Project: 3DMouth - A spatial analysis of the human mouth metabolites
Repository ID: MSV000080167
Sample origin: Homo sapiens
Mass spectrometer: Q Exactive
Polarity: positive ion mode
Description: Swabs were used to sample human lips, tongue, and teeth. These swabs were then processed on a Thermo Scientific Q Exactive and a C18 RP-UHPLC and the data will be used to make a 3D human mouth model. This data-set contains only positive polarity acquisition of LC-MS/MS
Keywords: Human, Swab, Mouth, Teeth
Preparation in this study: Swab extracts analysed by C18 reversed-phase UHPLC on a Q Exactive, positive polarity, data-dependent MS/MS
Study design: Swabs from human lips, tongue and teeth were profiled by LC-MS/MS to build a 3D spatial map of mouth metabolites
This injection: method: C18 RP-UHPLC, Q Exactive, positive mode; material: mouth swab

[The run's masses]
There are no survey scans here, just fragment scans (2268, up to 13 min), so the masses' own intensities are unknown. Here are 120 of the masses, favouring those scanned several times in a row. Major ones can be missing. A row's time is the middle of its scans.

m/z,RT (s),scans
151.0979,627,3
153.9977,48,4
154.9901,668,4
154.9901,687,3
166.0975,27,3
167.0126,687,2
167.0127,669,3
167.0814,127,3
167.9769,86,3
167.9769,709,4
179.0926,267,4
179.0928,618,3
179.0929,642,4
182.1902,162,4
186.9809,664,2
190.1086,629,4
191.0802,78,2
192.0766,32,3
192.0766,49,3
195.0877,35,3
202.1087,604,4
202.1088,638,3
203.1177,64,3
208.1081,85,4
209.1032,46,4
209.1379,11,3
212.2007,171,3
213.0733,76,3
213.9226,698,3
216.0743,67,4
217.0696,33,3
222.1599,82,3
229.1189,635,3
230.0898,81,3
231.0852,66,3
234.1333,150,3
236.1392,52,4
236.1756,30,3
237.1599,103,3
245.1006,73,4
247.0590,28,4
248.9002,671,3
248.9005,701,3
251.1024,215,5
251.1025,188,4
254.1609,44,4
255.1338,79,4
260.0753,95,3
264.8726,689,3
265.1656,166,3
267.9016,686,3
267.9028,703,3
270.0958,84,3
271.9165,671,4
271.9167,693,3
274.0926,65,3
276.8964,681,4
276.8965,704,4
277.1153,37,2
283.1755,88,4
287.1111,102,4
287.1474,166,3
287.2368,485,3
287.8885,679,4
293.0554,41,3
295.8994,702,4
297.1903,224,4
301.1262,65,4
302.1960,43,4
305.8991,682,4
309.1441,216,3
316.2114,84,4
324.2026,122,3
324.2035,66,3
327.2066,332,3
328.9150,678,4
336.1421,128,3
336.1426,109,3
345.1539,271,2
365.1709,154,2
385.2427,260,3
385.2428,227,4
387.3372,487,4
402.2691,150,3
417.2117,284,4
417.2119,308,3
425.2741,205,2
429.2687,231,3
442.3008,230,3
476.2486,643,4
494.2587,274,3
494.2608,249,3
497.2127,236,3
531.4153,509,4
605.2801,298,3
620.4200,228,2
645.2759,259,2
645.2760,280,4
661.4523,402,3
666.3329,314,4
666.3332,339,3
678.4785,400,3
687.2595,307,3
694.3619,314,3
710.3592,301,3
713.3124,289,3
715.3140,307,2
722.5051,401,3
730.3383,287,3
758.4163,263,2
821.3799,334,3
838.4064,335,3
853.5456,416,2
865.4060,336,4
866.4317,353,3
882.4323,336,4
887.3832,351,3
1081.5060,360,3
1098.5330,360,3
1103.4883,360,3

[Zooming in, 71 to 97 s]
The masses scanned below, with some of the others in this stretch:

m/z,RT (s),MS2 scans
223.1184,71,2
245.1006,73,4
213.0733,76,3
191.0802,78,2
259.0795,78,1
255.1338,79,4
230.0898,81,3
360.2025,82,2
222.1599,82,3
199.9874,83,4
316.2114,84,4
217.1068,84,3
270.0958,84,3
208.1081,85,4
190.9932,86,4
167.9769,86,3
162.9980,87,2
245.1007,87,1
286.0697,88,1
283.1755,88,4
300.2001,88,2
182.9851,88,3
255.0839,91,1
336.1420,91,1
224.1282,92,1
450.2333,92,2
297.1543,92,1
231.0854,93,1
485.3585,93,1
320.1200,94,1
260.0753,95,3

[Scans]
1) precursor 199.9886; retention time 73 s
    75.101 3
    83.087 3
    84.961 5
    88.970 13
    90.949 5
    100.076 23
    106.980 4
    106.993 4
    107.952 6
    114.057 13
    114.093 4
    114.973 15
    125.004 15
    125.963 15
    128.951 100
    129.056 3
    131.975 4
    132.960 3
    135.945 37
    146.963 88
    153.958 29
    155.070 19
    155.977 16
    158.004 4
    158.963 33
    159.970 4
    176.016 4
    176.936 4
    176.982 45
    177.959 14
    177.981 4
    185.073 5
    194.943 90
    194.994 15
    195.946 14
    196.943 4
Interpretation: Reads as inorganic or metal-containing ion. Confidence 0.80.

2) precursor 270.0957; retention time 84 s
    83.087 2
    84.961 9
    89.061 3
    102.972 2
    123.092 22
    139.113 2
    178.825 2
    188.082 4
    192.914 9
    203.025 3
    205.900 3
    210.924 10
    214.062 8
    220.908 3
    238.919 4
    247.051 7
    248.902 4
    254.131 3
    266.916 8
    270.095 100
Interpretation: Fragments with one fitting formula: 123.092 C7H11N2+, 89.061 C4H9O2+, 83.087 C6H11+.

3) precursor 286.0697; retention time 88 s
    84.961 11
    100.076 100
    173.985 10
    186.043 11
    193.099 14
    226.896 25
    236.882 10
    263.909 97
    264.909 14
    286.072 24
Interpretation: Reads as inorganic or metal-containing ion. A better scan would help confirm this. Confidence 0.78.

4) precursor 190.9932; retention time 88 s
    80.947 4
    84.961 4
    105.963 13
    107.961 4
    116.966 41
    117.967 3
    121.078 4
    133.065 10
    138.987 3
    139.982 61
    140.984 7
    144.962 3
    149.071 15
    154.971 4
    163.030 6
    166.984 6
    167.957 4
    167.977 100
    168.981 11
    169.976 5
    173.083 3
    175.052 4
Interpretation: Reads as inorganic or metal-containing ion. Confidence 0.80.

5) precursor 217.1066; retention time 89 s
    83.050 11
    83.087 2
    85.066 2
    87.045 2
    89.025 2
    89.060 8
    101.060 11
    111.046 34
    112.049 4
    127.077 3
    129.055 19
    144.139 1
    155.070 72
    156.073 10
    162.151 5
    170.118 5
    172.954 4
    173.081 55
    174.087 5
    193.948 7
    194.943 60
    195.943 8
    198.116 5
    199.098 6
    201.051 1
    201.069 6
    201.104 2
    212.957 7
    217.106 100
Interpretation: Tentatively Lactone G (AA-DEG), O=C1CCCCC(=O)OCCOCCO1 (C10H16O5, [M+H]+). A better scan would help confirm this. Confidence 0.58.
Assigned peaks:
  83.050: C5H7O+
  89.060: C4H9O2+
  101.060: C5H9O2+
  111.046: C6H7O2+
  127.077: C7H11O2+
  129.055: C6H9O3+
  173.081: C8H13O4+
  199.098: C10H15O4+
  217.106: C10H17O5+ precursor
Candidates for C10H16O5 [M+H]+, with the chance of each:
  58% Lactone G (AA-DEG), O=C1CCCCC(=O)OCCOCCO1
  42% none of these

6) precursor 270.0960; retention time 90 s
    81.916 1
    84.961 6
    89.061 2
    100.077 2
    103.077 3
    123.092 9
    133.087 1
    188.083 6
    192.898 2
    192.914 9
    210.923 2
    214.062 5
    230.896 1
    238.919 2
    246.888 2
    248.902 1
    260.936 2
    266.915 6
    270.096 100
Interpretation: Fragments with one fitting formula: 123.092 C7H11N2+, 103.077 C5H11O2+, 89.061 C4H9O2+.

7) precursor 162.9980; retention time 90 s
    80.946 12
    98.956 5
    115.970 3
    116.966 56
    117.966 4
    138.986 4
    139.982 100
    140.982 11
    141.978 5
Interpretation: Reads as inorganic or metal-containing ion. Confidence 0.80.

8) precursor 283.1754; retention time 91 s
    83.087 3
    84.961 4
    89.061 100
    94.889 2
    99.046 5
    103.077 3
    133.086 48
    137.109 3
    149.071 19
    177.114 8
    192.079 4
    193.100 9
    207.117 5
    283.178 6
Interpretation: C12H26O7, seen as [M+H]+; assigned to Hexaethylene glycol, OCCOCCOCCOCCOCCOCCO. Confidence 0.92. Class: Organooxygen compounds.
Assigned peaks:
  89.061: C4H9O2+ from *CCOCCO
  99.046: C5H7O2+
  177.114: C8H17O4+ from *CCOCCOCCOCCO
  283.178: C12H27O7+ precursor
Candidates for C12H26O7 [M+H]+, with the chance of each:
  92% Hexaethylene glycol, OCCOCCOCCOCCOCCOCCO
  8% none of these

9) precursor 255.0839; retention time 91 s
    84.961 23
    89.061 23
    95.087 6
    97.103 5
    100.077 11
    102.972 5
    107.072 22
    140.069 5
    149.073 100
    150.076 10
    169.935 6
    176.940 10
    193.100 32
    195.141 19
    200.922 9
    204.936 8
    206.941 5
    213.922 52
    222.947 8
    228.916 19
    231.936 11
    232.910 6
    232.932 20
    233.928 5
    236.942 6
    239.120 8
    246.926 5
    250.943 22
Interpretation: Fragments with one fitting formula: 97.103 C7H13+, 95.087 C7H11+, 89.061 C4H9O2+.

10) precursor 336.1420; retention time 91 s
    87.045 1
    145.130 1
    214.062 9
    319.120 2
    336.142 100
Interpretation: Best ion formula, uncertain: C16H19N5NaO2+. A better scan would help confirm this. Confidence 0.73.
Assigned peaks:
  87.045: C4H7O2+
  319.120: C16H16N4NaO2+
  336.142: C16H19N5NaO2+ precursor

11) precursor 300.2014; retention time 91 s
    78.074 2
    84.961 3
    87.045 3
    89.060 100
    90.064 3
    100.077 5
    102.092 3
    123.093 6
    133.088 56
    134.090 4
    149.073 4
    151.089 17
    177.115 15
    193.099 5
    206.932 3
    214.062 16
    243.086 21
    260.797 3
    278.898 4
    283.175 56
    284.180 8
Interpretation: Appears at about the same time as scan 8, and the two masses fit one molecule, C12H26O7, as [M+H]+ there and [M+NH4]+ here. Likely Hexaethylene glycol, OCCOCCOCCOCCOCCOCCO (C12H26O7, [M+NH4]+). A better scan would help confirm this. Confidence 0.74.
Assigned peaks:
  89.060: C4H9O2+ from *CCOCCO
  283.175: C12H27O7+
Candidates for C12H26O7 [M+NH4]+, with the chance of each:
  74% Hexaethylene glycol, OCCOCCOCCOCCOCCOCCO
  26% none of these

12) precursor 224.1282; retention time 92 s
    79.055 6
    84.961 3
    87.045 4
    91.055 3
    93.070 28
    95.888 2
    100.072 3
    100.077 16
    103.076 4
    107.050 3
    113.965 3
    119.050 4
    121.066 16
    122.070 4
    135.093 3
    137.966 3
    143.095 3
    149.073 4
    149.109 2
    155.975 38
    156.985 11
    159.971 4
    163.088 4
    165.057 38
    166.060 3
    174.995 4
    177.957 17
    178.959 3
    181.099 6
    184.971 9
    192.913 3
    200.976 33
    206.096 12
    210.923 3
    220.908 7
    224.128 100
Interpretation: Best ion formula, uncertain: C12H18NO3+. A better scan would help confirm this.

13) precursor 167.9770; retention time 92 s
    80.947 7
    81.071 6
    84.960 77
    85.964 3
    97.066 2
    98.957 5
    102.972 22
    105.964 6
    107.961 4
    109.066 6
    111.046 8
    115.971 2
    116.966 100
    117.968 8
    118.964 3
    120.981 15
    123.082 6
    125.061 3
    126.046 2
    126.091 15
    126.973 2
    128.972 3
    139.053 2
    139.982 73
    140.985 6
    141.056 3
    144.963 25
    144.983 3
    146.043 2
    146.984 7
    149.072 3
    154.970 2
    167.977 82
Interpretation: Reads as inorganic or metal-containing ion. Confidence 0.80.

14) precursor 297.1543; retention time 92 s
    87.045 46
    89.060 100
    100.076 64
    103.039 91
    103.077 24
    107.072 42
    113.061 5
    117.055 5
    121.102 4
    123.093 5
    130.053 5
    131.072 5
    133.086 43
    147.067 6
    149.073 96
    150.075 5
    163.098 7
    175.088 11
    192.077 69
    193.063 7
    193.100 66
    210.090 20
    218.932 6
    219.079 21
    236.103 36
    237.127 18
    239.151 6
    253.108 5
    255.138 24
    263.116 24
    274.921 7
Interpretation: Likely formula C12H24O8 ([M+H]+, ion C12H25O8+).

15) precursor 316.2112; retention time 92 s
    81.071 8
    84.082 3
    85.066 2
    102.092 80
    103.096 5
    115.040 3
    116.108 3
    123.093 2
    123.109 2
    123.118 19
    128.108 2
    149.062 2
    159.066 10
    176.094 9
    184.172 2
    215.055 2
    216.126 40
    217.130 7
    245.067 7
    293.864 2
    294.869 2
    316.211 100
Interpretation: Tentatively COC(=O)CCC(=O)OCCN1C(C)(C)CC(O)CC1(C)C (C16H29NO5, [M+H]+). Confidence 0.61. Class: Fatty Acyls.
Assigned peaks:
  81.071: C6H9+
  102.092: C5H12NO+
  116.108: C6H14NO+
  123.118: C9H15+
  159.066: C7H11O4+
  316.211: C16H30NO5+ precursor
Candidates for C16H29NO5 [M+H]+, with the chance of each:
  61% COC(=O)CCC(=O)OCCN1C(C)(C)CC(O)CC1(C)C
  7% C=C(CC(=O)OC)OOCCN1C(C)(C)CC(O)CC1(C)C
  5% COC(=O)CCC(=O)OCCN1C(C)(C)CCC(O)C1(C)C
  27% none of these

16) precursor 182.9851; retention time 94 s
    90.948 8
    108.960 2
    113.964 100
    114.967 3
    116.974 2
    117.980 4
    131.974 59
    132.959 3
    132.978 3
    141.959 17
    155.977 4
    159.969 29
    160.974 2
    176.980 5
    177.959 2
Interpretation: Reads as inorganic or metal-containing ion. Confidence 0.80.

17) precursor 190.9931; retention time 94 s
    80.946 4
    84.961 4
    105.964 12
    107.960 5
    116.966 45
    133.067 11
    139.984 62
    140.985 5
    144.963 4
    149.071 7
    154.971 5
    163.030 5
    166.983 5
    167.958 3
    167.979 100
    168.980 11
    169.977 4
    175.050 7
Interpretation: Reads as inorganic or metal-containing ion. Confidence 0.80.

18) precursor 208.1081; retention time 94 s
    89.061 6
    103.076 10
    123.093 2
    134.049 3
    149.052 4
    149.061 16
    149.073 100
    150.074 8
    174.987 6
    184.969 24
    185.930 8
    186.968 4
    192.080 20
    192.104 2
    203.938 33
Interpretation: Composition C10H14N3O2+; not identified further. A better scan would help confirm this. Some main peaks are unassigned, so the spectrum may be mixed.

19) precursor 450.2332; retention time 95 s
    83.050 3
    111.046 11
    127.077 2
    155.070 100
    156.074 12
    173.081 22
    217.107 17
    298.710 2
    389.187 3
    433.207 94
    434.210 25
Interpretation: Likely 1,4,7,14,17,20-hexaoxacyclohexacosane-8,13,21,26-tetrone, O=C1CCCCC(=O)OCCOCCOC(=O)CCCCC(=O)OCCOCCO1 (C20H32O10, [M+NH4]+). Confidence 0.73. Class: Carboxylic acids and derivatives.
Assigned peaks:
  111.046: C6H7O2+
  173.081: C8H13O4+
  217.107: C10H17O5+
  433.207: C20H33O10+
Candidates for C20H32O10 [M+NH4]+, with the chance of each:
  73% 1,4,7,14,17,20-hexaoxacyclohexacosane-8,13,21,26-tetrone, O=C1CCCCC(=O)OCCOCCOC(=O)CCCCC(=O)OCCOCCO1
  27% none of these

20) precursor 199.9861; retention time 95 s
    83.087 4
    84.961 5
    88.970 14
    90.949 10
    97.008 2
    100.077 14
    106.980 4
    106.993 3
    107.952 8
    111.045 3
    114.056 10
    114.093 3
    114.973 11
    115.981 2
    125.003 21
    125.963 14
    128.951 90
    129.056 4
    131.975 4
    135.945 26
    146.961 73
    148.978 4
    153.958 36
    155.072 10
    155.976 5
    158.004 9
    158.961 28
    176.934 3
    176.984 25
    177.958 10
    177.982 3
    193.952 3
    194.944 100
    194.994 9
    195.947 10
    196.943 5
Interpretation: Reads as inorganic or metal-containing ion. Confidence 0.80.

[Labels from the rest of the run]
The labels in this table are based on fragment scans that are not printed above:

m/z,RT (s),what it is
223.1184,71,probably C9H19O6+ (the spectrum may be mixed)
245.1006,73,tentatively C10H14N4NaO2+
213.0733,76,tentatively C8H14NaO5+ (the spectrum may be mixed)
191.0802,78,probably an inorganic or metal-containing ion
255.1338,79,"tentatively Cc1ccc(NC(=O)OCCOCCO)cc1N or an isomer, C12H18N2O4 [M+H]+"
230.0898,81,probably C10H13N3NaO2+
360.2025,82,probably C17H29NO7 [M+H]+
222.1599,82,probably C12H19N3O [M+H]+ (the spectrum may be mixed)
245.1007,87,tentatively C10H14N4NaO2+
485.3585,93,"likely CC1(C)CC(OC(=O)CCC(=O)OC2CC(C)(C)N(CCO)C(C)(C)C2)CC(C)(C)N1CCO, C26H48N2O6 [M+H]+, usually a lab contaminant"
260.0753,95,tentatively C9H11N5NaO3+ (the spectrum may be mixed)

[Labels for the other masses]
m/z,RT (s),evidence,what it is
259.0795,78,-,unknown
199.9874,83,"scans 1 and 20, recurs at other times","probably an inorganic or metal-containing ion (perhaps background, or a peak's tail)"
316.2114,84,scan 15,"tentatively COC(=O)CCC(=O)OCCN1C(C)(C)CC(O)CC1(C)C, C16H29NO5 [M+H]+, usually a lab contaminant"
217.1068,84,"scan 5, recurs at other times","tentatively Lactone G (AA-DEG), C10H16O5 [M+H]+, usually a lab contaminant (perhaps background, or a peak's tail)"
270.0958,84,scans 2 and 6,unknown
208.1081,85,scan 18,probably C10H14N3O2+ (the spectrum may be mixed)
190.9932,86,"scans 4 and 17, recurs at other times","probably an inorganic or metal-containing ion (perhaps background, or a peak's tail)"
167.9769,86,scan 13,probably an inorganic or metal-containing ion
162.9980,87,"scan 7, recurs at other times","probably an inorganic or metal-containing ion (perhaps background, or a peak's tail)"
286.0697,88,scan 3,probably an inorganic or metal-containing ion
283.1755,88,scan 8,"Hexaethylene glycol, C12H26O7 [M+H]+, usually a lab contaminant"
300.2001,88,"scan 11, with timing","probably [M+NH4]+ of the molecule that gives 283.1755 (Hexaethylene glycol), usually a lab contaminant"
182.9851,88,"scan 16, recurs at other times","probably an inorganic or metal-containing ion (perhaps background, or a peak's tail)"
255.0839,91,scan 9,unknown
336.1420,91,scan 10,tentatively C16H19N5NaO2+
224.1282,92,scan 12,tentatively C12H18NO3+
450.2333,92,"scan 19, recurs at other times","likely 1,4,7,14,17,20-hexaoxacyclohexacosane-8,13,21,26-tetrone, C20H32O10 [M+NH4]+, usually a lab contaminant (perhaps background, or a peak's tail)"
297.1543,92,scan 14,probably C12H24O8 [M+H]+
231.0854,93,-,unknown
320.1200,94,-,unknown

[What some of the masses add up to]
- At 88 s, 2 masses probably come from one molecule, Hexaethylene glycol (C12H26O7), usually a lab contaminant: 283.1755 [M+H]+ and 300.2001 [M+NH4]+.